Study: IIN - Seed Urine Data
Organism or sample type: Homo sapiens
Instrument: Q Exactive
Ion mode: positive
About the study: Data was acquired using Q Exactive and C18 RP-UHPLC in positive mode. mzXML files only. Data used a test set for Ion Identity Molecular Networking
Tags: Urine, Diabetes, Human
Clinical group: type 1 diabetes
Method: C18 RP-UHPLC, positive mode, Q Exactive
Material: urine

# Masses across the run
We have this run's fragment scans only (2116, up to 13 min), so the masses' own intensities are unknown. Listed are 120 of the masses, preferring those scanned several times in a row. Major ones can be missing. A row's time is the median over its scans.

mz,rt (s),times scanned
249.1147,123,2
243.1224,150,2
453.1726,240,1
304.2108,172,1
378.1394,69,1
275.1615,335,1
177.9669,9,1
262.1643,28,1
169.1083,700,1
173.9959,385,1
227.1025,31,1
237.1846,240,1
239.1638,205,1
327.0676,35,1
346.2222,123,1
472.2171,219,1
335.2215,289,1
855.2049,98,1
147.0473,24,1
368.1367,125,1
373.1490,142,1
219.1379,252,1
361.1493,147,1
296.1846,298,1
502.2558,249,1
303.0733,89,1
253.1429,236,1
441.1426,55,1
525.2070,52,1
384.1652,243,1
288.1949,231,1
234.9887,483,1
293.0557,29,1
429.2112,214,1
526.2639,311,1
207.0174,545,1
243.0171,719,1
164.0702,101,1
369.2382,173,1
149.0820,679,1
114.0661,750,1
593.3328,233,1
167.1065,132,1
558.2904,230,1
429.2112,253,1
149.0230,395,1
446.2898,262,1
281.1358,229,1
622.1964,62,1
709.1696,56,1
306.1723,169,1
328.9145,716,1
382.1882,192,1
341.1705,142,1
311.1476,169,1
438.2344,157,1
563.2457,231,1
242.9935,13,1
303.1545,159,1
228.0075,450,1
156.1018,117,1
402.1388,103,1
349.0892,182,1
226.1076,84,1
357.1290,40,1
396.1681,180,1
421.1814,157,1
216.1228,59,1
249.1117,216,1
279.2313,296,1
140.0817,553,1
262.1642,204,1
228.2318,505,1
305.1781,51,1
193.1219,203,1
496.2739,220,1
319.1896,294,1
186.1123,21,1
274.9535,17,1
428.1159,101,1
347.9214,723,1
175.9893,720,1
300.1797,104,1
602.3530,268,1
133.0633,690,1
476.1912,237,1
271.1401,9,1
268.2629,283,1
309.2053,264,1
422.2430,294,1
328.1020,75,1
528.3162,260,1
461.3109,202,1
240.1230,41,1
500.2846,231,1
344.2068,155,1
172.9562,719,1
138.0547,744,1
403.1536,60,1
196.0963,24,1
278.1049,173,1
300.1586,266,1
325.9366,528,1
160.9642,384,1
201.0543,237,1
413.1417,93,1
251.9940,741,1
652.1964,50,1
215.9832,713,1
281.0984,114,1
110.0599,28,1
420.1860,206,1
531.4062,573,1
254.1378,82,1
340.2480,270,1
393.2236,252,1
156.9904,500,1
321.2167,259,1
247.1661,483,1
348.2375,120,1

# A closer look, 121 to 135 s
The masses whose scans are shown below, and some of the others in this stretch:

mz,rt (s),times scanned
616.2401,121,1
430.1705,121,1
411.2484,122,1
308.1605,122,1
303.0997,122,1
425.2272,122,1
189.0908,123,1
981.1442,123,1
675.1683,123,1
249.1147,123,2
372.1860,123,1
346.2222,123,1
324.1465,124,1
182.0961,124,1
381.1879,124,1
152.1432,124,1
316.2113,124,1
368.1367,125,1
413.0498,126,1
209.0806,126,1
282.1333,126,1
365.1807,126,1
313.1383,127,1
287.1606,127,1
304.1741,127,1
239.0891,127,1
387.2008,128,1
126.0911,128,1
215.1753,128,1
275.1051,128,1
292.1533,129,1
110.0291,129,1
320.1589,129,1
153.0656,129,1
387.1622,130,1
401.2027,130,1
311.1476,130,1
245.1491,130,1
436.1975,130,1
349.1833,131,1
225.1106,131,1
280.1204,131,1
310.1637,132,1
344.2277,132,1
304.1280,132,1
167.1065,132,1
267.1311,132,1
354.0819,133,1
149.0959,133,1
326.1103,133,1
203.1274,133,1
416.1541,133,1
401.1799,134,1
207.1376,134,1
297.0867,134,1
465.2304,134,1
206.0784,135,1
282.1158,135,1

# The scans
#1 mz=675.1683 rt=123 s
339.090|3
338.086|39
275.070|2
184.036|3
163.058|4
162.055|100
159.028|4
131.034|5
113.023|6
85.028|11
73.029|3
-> Best ion formula, uncertain: C30H31N2O16+.
Peak formulas, by exact mass: m/z 85.028 C4H5O2+; m/z 113.023 C5H5O3+; m/z 131.034 C5H7O4+; m/z 159.028 C6H7O5+; m/z 162.055 C9H8NO2+; m/z 338.086 C15H16NO8+

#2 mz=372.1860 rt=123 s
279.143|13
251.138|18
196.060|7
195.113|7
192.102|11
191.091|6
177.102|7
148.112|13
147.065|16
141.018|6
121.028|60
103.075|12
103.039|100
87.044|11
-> Reads as magnesium adduct ion (MgC16H30NO7+).

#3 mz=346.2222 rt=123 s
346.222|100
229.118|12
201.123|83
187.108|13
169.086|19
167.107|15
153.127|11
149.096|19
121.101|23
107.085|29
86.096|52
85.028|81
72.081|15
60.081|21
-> [M+H]+ of CAR 10:1;O2, C17H31NO6 (rule-based lipid annotation). The places of the oxygens and of any double bond are not determined.
Peak formulas, by exact mass: m/z 60.081 C3H10N+; m/z 72.081 C4H10N+; m/z 85.028 C4H5O2+; m/z 86.096 C5H12N+; m/z 107.085 C8H11+; m/z 121.101 C9H13+; m/z 149.096 C10H13O+; m/z 153.127 C10H17O+ loss of C7H15NO5; m/z 167.107 C10H15O2+ loss of C7H17NO4; m/z 169.086 C9H13O3+ loss of C8H19NO3; m/z 346.222 C17H32NO6+ precursor

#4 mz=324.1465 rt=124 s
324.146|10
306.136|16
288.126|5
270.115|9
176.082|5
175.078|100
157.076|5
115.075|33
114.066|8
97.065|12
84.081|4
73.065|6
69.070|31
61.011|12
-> Tentative formulas, best first: C13H26NO6S+ 0.49. Neutral losses: H2O to 306.136. Small ions: 115.075 C6H11O2+, 114.066 C4H8N3O+, 97.065 C6H9O+, 73.065 C4H9O+, 69.070 C5H9+.

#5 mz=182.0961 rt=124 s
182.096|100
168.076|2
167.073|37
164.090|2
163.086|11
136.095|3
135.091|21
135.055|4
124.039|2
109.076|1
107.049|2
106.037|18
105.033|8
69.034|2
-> Ion C13H12N+, likely [M+H]+ of C13H11N; structure open.

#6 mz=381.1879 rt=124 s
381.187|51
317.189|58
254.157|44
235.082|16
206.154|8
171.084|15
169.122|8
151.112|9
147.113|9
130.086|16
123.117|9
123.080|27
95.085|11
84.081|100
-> Tentative formulas, best first: C16H33N2O4S2+ 0.16. Small ions: 151.112 C10H15O+, 147.113 C6H15N2O2+, 130.086 C6H12NO2+, 123.117 C9H15+, 123.080 C8H11O+, 95.085 C7H11+, 84.081 C5H10N+.

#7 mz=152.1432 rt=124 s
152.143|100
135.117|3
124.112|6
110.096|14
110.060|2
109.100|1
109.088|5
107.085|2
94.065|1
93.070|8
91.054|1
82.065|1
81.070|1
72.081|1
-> The ion is C10H18N+.
Peak formulas, by exact mass: m/z 72.081 C4H10N+ loss of C6H8; m/z 81.070 C6H9+ loss of C4H9N; m/z 82.065 C5H8N+ loss of C5H10; m/z 93.070 C7H9+ loss of C3H9N; m/z 94.065 C6H8N+ loss of C4H10; m/z 107.085 C8H11+ loss of C2H7N; m/z 110.096 C7H12N+ loss of C3H6; m/z 124.112 C8H14N+ loss of C2H4; m/z 135.117 C10H15+ loss of NH3; m/z 152.143 C10H18N+ precursor

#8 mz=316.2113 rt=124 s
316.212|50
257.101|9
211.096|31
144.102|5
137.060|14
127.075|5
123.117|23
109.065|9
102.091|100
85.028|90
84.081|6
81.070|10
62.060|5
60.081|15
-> CAR 9:1;O, C16H29NO5, [M+H]+; acylcarnitine by its class-specific fragments.
Peak formulas, by exact mass: m/z 60.081 C3H10N+; m/z 62.060 C2H8NO+; m/z 81.070 C6H9+; m/z 84.081 C5H10N+; m/z 85.028 C4H5O2+; m/z 102.091 C5H12NO+; m/z 109.065 C7H9O+; m/z 123.117 C9H15+ loss of C7H15NO5; m/z 127.075 C7H11O2+ loss of C9H19NO3; m/z 137.060 C8H9O2+; m/z 144.102 C7H14NO2+ loss of C9H16O3; m/z 316.212 C16H30NO5+ precursor

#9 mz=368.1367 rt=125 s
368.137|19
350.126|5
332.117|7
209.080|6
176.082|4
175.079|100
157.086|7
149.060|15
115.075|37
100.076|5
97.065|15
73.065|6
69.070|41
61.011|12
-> Tentative formulas, best first: C14H26NO8S+ 0.90. If right, neutral C14H25NO8S, [M+H]+. Assuming C14H26NO8S+: fragment formulas: 350.126 C14H24NO7S+, 332.117 C14H22NO6S+, 209.080 C11H13O4+, 175.079 C8H15O2S+, 157.086 C8H13O3+, 149.060 C9H9O2+, 115.075 C6H11O2+, 100.076 C5H10NO+, 97.065 C6H9O+, 73.065 C4H9O+, 69.070 C5H9+, 61.011 C2H5S+.

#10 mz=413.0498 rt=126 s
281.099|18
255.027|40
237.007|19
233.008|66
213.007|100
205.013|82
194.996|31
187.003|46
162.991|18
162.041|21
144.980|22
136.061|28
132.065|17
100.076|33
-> Reads as metal adduct ion.

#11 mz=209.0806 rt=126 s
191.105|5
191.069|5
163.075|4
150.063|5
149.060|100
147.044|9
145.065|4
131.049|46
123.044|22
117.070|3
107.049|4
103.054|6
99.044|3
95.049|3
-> The ion is C11H13O4+.
Peak formulas, by exact mass: m/z 103.054 C8H7+ loss of C3H6O4; m/z 107.049 C7H7O+ loss of C4H6O3; m/z 123.044 C7H7O2+ loss of C4H6O2; m/z 131.049 C9H7O+ loss of C2H6O3; m/z 147.044 C9H7O2+ loss of C2H6O2; m/z 149.060 C9H9O2+ loss of C2H4O2; m/z 163.075 C10H11O2+ loss of CH2O2; m/z 191.069 C11H11O3+ loss of H2O

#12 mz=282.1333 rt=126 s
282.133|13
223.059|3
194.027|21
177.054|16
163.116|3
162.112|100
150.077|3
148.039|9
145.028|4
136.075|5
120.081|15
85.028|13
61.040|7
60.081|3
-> Ion C14H20NO5+, likely [M+H]+ of C14H19NO5; structure open.
Peak formulas, by exact mass: m/z 85.028 C4H5O2+ loss of C10H15NO3; m/z 120.081 C8H10N+ loss of C6H10O5; m/z 136.075 C8H10NO+ loss of C6H10O4; m/z 148.039 C8H6NO2+ loss of C6H14O3; m/z 162.112 C7H16NO3+ loss of C7H4O2; m/z 177.054 C10H9O3+ loss of C4H11NO2; m/z 282.133 C14H20NO5+ precursor

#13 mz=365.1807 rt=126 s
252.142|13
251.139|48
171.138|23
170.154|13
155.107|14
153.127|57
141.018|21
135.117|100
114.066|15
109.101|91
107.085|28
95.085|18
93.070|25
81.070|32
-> Ion C16H29O9+, likely [M+H]+ of C16H28O9; structure open.
Peak formulas, by exact mass: m/z 81.070 C6H9+; m/z 93.070 C7H9+; m/z 95.085 C7H11+; m/z 107.085 C8H11+; m/z 109.101 C8H13+; m/z 135.117 C10H15+; m/z 141.018 C6H5O4+; m/z 153.127 C10H17O+; m/z 155.107 C9H15O2+; m/z 171.138 C10H19O2+ loss of C6H10O7

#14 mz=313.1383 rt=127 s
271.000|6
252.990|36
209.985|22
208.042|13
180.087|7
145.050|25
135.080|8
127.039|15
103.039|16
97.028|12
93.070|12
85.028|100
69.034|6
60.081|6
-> Best ion formula, uncertain: C14H21N2O6+.
Peak formulas, by exact mass: m/z 60.081 C3H10N+; m/z 69.034 C4H5O+; m/z 85.028 C4H5O2+; m/z 93.070 C7H9+; m/z 97.028 C5H5O2+; m/z 103.039 C4H7O3+; m/z 127.039 C6H7O3+ loss of C8H14N2O3; m/z 135.080 C9H11O+ loss of C5H10N2O5; m/z 145.050 C6H9O4+ loss of C8H12N2O2; m/z 180.087 C6H14NO5+ loss of C8H7NO

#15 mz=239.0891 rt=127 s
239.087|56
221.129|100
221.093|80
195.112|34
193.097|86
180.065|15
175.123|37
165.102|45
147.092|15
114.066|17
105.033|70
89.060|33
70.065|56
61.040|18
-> Small ions: 147.092 C9H11N2+, 114.066 C4H8N3O+, 89.060 C4H9O2+, 70.065 C4H8N+.

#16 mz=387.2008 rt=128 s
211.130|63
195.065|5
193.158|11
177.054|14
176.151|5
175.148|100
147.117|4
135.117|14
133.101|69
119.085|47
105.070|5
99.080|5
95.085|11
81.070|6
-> Ion C19H31O8+, likely [M+H]+ of C19H30O8; structure open.
Peak formulas, by exact mass: m/z 81.070 C6H9+; m/z 95.085 C7H11+; m/z 99.080 C6H11O+; m/z 105.070 C8H9+; m/z 119.085 C9H11+; m/z 133.101 C10H13+; m/z 135.117 C10H15+; m/z 147.117 C11H15+; m/z 175.148 C13H19+; m/z 177.054 C10H9O3+; m/z 193.158 C13H21O+ loss of C6H10O7; m/z 195.065 C10H11O4+ loss of C9H20O4

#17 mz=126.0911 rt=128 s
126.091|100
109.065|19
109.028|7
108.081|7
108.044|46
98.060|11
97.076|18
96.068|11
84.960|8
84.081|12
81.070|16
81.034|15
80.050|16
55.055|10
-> The ion is C7H12NO+.
Peak formulas, by exact mass: m/z 55.055 C4H7+ loss of C3H5NO; m/z 80.050 C5H6N+ loss of C2H6O; m/z 81.034 C5H5O+ loss of C2H7N; m/z 81.070 C6H9+ loss of CH3NO; m/z 84.081 C5H10N+ loss of C2H2O; m/z 98.060 C5H8NO+ loss of C2H4; m/z 108.081 C7H10N+ loss of H2O; m/z 109.065 C7H9O+ loss of NH3; m/z 126.091 C7H12NO+ precursor

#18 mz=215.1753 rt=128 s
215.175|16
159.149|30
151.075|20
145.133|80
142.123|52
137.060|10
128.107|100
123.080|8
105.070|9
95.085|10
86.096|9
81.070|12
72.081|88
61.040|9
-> Ion C11H23N2O2+, likely [M+H]+ of C11H22N2O2; structure open. Likely class: Carboxylic acids and derivatives.
Chance of each structure for C11H22N2O2 [M+H]+: CCCC(=O)NCCCCNC(=O)CC (in silico): 11%; N-[5-(propanoylamino)pentyl]propanamide, CCC(=O)NCCCCCNC(=O)CC: 3%; not listed: 86%
Peak formulas, by exact mass: m/z 72.081 C4H10N+ loss of C7H13NO2; m/z 81.070 C6H9+ loss of C5H14N2O2; m/z 86.096 C5H12N+ loss of C6H11NO2; m/z 95.085 C7H11+ loss of C4H12N2O2; m/z 105.070 C8H9+; m/z 123.080 C8H11O+; m/z 128.107 C7H14NO+ loss of C4H9NO; m/z 142.123 C8H16NO+ loss of C3H7NO; m/z 145.133 C7H17N2O+ loss of C4H6O; m/z 159.149 C8H19N2O+ loss of C3H4O; m/z 215.175 C11H23N2O2+ precursor

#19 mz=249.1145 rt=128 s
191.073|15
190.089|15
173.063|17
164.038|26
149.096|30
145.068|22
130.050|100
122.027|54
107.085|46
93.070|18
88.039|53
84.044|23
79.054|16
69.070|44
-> Small ions: 107.085 C8H11+, 93.070 C7H9+, 79.054 C6H7+, 69.070 C5H9+.

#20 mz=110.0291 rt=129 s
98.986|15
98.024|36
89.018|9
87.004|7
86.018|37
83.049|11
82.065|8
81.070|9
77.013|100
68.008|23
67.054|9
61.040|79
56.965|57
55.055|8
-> No annotation.

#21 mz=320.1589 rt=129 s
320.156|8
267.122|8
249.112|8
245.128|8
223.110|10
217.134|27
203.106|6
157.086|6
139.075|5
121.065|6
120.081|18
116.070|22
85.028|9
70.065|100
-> [M+H]+ of C16H21N3O4; probably Pro-Phe-Gly, O=C(O)CNC(=O)C(Cc1ccccc1)NC(=O)C1CCCN1 or a near isomer. Likely class: Polypeptides.
Peak formulas, by exact mass: m/z 70.065 C4H8N+; m/z 85.028 C4H5O2+; m/z 116.070 C5H10NO2+; m/z 120.081 C8H10N+; m/z 121.065 C8H9O+ loss of C8H13N3O3; m/z 139.075 C8H11O2+ loss of C8H11N3O2; m/z 157.086 C8H13O3+ loss of C8H9N3O; m/z 203.106 C13H15O2+ loss of C3H7N3O2; m/z 217.134 C13H17N2O+ loss of C3H5NO3; m/z 223.110 C14H13N3+•; m/z 245.128 C14H17N2O2+ loss of C2H5NO2; m/z 249.112 C14H17O4+ loss of C2H5N3

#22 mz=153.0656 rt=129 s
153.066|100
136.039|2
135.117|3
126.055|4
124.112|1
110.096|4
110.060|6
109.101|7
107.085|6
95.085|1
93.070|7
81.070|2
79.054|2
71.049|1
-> The ion is C7H9N2O2+.

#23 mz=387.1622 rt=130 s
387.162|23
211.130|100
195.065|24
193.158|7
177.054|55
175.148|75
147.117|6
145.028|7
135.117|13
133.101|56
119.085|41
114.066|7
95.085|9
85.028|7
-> Appears at about the same time as scan 13, and the two masses fit one molecule, C16H28O9, as [M+H]+ there and [M+Na]+ here. So this ion is probably C16H28NaO9+.
Peak formulas, by exact mass: m/z 85.028 C4H5O2+; m/z 95.085 C7H11+; m/z 119.085 C9H11+; m/z 133.101 C10H13+; m/z 135.117 C10H15+; m/z 145.028 C9H5O2+; m/z 147.117 C11H15+; m/z 175.148 C13H19+; m/z 177.054 C10H9O3+; m/z 193.158 C13H21O+ loss of C3H7NaO8; m/z 195.065 C10H11O4+; m/z 211.130 C10H20NaO3+ loss of C6H8O6; m/z 387.162 C16H28NaO9+ precursor

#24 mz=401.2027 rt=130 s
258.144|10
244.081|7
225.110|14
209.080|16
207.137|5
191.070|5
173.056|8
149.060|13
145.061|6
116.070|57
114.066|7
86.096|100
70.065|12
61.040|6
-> Ion C17H29N4O7+, likely [M+H]+ of C17H28N4O7; structure open.
Peak formulas, by exact mass: m/z 70.065 C4H8N+; m/z 86.096 C5H12N+; m/z 114.066 C4H8N3O+; m/z 116.070 C5H10NO2+; m/z 145.061 C5H9N2O3+; m/z 149.060 C9H9O2+; m/z 173.056 C6H9N2O4+; m/z 191.070 C11H11O3+; m/z 209.080 C11H13O4+ loss of C6H16N4O3; m/z 225.110 C10H15N3O3+•; m/z 244.081 C10H14NO6+ loss of C7H15N3O; m/z 258.144 C11H20N3O4+ loss of C6H9NO3

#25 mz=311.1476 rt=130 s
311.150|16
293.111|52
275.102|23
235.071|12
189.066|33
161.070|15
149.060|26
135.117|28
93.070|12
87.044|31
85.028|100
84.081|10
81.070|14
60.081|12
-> Neutral losses: C6H8O6 to 135.117. Small ions: 135.117 C10H15+, 93.070 C7H9+, 87.044 C4H7O2+, 85.028 C4H5O2+, 84.081 C5H10N+, 81.070 C6H9+, 60.081 C3H10N+.

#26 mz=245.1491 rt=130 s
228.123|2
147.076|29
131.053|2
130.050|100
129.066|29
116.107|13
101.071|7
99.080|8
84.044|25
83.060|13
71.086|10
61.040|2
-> Level 2: C11H20N2O4 | [M+H]+ | CCCCCC(=O)NC(CCC(N)=O)C(=O)O.
Peak formulas, by exact mass: m/z 71.086 C5H11+ from *CCCCC; m/z 83.060 C4H7N2+ loss of C7H14O4; m/z 84.044 C4H6NO+ loss of C7H15NO3; m/z 99.080 C6H11O+ from *C(=O)CCCCC; m/z 101.071 C4H9N2O+ loss of C7H12O3; m/z 116.107 C6H14NO+ from *NC(=O)CCCCC; m/z 129.066 C5H9N2O2+ loss of C6H12O2; m/z 130.050 C5H8NO3+ from *C(CCC(N)=O)C(=O)O; m/z 147.076 C5H11N2O3+ from *NC(CCC(N)=O)C(=O)O; m/z 228.123 C11H18NO4+ loss of NH3

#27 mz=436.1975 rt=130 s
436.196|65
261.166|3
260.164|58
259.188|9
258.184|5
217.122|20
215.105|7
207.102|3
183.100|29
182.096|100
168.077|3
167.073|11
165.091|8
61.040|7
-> No annotation.

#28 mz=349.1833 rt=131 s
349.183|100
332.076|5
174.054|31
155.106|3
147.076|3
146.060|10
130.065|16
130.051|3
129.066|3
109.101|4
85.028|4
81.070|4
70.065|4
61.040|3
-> Small ions: 147.076 C5H11N2O3+, 130.065 C9H8N+, 130.051 C5H8NO3+, 129.066 C5H9N2O2+, 109.101 C8H13+, 85.028 C4H5O2+, 81.070 C6H9+, 70.065 C4H8N+.

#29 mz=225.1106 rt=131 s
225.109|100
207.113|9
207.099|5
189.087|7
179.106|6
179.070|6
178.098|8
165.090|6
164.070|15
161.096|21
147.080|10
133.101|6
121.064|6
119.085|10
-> Neutral losses: CH2O2 to 179.106, C2H6O to 179.070, C2H4O2 to 165.090, CH2O2 + H2O to 161.096. Small ions: 133.101 C10H13+, 119.085 C9H11+.

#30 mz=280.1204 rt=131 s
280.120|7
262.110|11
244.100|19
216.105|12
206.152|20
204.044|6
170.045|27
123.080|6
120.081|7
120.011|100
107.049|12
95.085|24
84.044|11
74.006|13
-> Ion C11H22NO5S+, likely [M+H]+ of C11H21NO5S; structure open. Likely class: Carboxylic acids and derivatives.
Chance of each structure for C11H21NO5S [M+H]+: CCCCCC(O)C(SCC(N)C(=O)O)C(=O)O (in silico): 15%; not listed: 85%
Peak formulas, by exact mass: m/z 74.006 C2H4NS+; m/z 84.044 C4H6NO+ loss of C7H16O4S; m/z 95.085 C7H11+ loss of C4H11NO5S; m/z 107.049 C7H7O+; m/z 120.011 C3H6NO2S+ loss of C8H16O3; m/z 120.081 C8H10N+; m/z 123.080 C8H11O+; m/z 216.105 C10H18NO2S+ loss of CH2O2 + H2O; m/z 244.100 C11H18NO3S+ loss of 2 H2O; m/z 262.110 C11H20NO4S+ loss of H2O; m/z 280.120 C11H22NO5S+ precursor

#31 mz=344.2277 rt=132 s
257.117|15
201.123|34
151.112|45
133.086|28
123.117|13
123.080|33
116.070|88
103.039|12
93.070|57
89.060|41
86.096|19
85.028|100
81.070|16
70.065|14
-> Best ion formula, uncertain: C14H34NO8+. A better scan would help confirm this.
Peak formulas, by exact mass: m/z 81.070 C6H9+; m/z 85.028 C4H5O2+; m/z 89.060 C4H9O2+; m/z 93.070 C7H9+; m/z 103.039 C4H7O3+; m/z 123.080 C8H11O+; m/z 123.117 C9H15+; m/z 133.086 C6H13O3+; m/z 151.112 C10H15O+

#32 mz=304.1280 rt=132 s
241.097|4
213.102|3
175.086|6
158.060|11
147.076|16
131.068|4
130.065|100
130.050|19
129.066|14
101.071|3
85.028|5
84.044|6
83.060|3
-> [M+H]+ of C15H17N3O4, probably indol-3-ylacetylglutamine, NC(=O)CCC(NC(=O)Cc1c[nH]c2ccccc12)C(=O)O. Likely class: Carboxylic acids and derivatives.
Chance of each structure for C15H17N3O4 [M+H]+: indol-3-ylacetylglutamine, NC(=O)CCC(NC(=O)Cc1c[nH]c2ccccc12)C(=O)O: 72%; not listed: 28%
Peak formulas, by exact mass: m/z 84.044 C4H6NO+; m/z 85.028 C4H5O2+; m/z 129.066 C5H9N2O2+ loss of C10H9NO2; m/z 130.050 C5H8NO3+ from *C(CCC(N)=O)C(=O)O; m/z 130.065 C9H8N+ indolylmethyl (quinolinium); m/z 147.076 C5H11N2O3+ from *NC(CCC(N)=O)C(=O)O; m/z 158.060 C10H8NO+ from *C(=O)Cc1c[nH]c2ccccc12; m/z 175.086 C10H11N2O+ from *NC(=O)Cc1c[nH]c2ccccc12; m/z 241.097 C14H13N2O2+ loss of CH5NO2

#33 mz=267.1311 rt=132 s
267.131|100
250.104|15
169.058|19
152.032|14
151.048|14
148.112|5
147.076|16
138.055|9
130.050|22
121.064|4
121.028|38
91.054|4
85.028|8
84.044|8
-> Appears at about the same time as scan 26, and the two masses fit one molecule, C11H20N2O4, as [M+H]+ there and [M+Na]+ here. From this scan alone: Tentatively hexanoylglutamine, CCCCCC(=O)NC(CCC(N)=O)C(=O)O or a related isomer (C11H20N2O4, [M+Na]+). Likely class: Carboxylic acids and derivatives.
Chance of each structure for C11H20N2O4 [M+Na]+: hexanoylglutamine, CCCCCC(=O)NC(CCC(N)=O)C(=O)O: 14%; not listed: 86%
Peak formulas, by exact mass: m/z 84.044 C4H6NO+ loss of C7H14NNaO3; m/z 85.028 C4H5O2+ loss of C7H15N2NaO2; m/z 91.054 C7H7+; m/z 121.028 C7H5O2+; m/z 121.064 C8H9O+; m/z 130.050 C5H8NO3+ loss of C6H12NNaO; m/z 138.055 C7H8NO2+; m/z 147.076 C5H11N2O3+ loss of C6H9NaO; m/z 148.112 C10H14N+; m/z 151.048 C5H8N2NaO2+ loss of C6H12O2; m/z 152.032 C5H7NNaO3+ loss of C6H13NO; m/z 169.058 C5H10N2NaO3+ loss of C6H10O; m/z 250.104 C11H17NNaO4+ loss of NH3; m/z 267.131 C11H20N2NaO4+ precursor

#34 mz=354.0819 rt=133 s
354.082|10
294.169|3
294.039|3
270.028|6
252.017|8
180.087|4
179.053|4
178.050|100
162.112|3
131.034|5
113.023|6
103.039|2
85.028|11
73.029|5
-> Ion C15H16NO9+, likely [M+H]+ of C15H15NO9; structure open. Likely class: Organooxygen compounds.
Peak formulas, by exact mass: m/z 73.029 C3H5O2+; m/z 85.028 C4H5O2+; m/z 113.023 C5H5O3+; m/z 131.034 C5H7O4+; m/z 178.050 C9H8NO3+ loss of C6H8O6; m/z 354.082 C15H16NO9+ precursor

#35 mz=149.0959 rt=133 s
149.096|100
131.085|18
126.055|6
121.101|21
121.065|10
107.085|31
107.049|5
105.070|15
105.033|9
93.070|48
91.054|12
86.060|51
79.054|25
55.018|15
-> The ion is C10H13O+.
Peak formulas, by exact mass: m/z 55.018 C3H3O+ loss of C7H10; m/z 79.054 C6H7+ loss of C4H6O; m/z 91.054 C7H7+ loss of C3H6O; m/z 93.070 C7H9+ loss of C3H4O; m/z 105.033 C7H5O+ loss of C3H8; m/z 105.070 C8H9+ loss of C2H4O; m/z 107.049 C7H7O+ loss of C3H6; m/z 107.085 C8H11+ loss of C2H2O; m/z 121.065 C8H9O+ loss of C2H4; m/z 121.101 C9H13+ loss of CO; m/z 131.085 C10H11+ loss of H2O; m/z 149.096 C10H13O+ precursor

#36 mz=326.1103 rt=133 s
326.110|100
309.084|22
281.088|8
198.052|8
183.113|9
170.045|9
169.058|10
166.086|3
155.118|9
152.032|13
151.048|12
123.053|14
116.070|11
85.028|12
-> Appears at about the same time as scan 32, and together they fit one molecule, C15H17N3O4, as [M+H]+ there and [M+Na]+ here. That would make the ion C15H17N3NaO4+.
Chance of each structure for C15H17N3O4 [M+Na]+: indol-3-ylacetylglutamine, NC(=O)CCC(NC(=O)Cc1c[nH]c2ccccc12)C(=O)O: 35%; not listed: 65%
Peak formulas, by exact mass: m/z 85.028 C4H5O2+; m/z 116.070 C5H10NO2+; m/z 123.053 C4H8N2NaO+; m/z 151.048 C5H8N2NaO2+ loss of C10H9NO2; m/z 152.032 C5H7NNaO3+ loss of C10H10N2O; m/z 166.086 C9H12NO2+ loss of C6H5N2NaO2; m/z 169.058 C5H10N2NaO3+ loss of C10H7NO; m/z 170.045 C7H8NO4+ loss of C8H9N2Na; m/z 183.113 C9H15N2O2+ loss of C6H2NNaO2; m/z 198.052 C10H9NNaO2+ loss of C5H8N2O2; m/z 281.088 C14H14N2NaO3+ loss of CH3NO; m/z 309.084 C15H14N2NaO4+ loss of NH3; m/z 326.110 C15H17N3NaO4+ precursor

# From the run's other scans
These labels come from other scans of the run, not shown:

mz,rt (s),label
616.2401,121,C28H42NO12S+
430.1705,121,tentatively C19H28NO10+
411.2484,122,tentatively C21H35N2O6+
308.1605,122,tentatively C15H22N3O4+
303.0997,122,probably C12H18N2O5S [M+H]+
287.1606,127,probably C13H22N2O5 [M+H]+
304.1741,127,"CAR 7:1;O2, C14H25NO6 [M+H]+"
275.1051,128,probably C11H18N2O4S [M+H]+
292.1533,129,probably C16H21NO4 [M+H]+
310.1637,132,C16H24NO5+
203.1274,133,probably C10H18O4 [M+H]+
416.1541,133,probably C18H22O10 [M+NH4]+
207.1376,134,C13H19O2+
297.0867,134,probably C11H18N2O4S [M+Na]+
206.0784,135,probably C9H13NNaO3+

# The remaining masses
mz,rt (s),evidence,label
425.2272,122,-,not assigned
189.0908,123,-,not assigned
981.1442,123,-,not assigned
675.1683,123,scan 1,tentatively C30H31N2O16+
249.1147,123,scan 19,not assigned
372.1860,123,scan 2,probably a magnesium adduct ion
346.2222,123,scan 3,"CAR 10:1;O2, C17H31NO6 [M+H]+"
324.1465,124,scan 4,not assigned
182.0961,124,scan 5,probably C13H11N [M+H]+
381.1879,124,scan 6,not assigned
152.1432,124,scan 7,C10H18N+
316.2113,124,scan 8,"CAR 9:1;O, C16H29NO5 [M+H]+"
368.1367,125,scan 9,not assigned
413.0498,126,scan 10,probably a metal adduct ion
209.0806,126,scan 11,C11H13O4+
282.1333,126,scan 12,probably C14H19NO5 [M+H]+
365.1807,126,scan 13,probably C16H28O9 [M+H]+
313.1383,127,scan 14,tentatively C14H21N2O6+
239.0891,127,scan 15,not assigned
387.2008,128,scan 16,probably C19H30O8 [M+H]+
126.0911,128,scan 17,C7H12NO+
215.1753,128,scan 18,probably C11H22N2O2 [M+H]+
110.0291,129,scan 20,not assigned
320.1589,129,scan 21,"likely Pro-Phe-Gly or an isomer, C16H21N3O4 [M+H]+"
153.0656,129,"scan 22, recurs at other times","probably C7H9N2O2+ (perhaps background, or a peak's tail)"
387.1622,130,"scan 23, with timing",probably [M+Na]+ of the molecule that gives 365.1807 (C16H28O9)
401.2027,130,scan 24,probably C17H28N4O7 [M+H]+
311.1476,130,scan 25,not assigned
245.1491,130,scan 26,"putatively CCCCCC(=O)NC(CCC(N)=O)C(=O)O, C11H20N2O4 [M+H]+"
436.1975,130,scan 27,not assigned
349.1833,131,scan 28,not assigned
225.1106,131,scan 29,not assigned
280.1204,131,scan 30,probably C11H21NO5S [M+H]+
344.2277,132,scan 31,tentatively C14H34NO8+
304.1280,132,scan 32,"likely indol-3-ylacetylglutamine, C15H17N3O4 [M+H]+"
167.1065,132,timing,probably [M+H-2H2O]+ of the molecule that gives 203.1274 (C10H18O4)
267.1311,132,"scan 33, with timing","tentatively hexanoylglutamine or an isomer, C11H20N2O4 [M+Na]+, though it may just be [M+Na]+ of the molecule that gives 245.1491 (putatively CCCCCC(=O)NC(CCC(N)=O)C(=O)O)"
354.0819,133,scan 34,probably C15H15NO9 [M+H]+
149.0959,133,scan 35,C10H13O+
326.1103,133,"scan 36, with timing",probably [M+Na]+ of the molecule that gives 304.1280 (likely indol-3-ylacetylglutamine)
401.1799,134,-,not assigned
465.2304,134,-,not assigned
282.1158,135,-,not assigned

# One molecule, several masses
- At 126 s, 2 masses probably come from one molecule, C16H28O9: 365.1807 [M+H]+ and 387.1622 [M+Na]+.
- At 132 s, 2 masses probably come from one molecule, likely indol-3-ylacetylglutamine (C15H17N3O4): 304.1280 [M+H]+ and 326.1103 [M+Na]+.
- At 133 s, 2 masses probably come from one molecule, C10H18O4: 203.1274 [M+H]+ and 167.1065 [M+H-2H2O]+.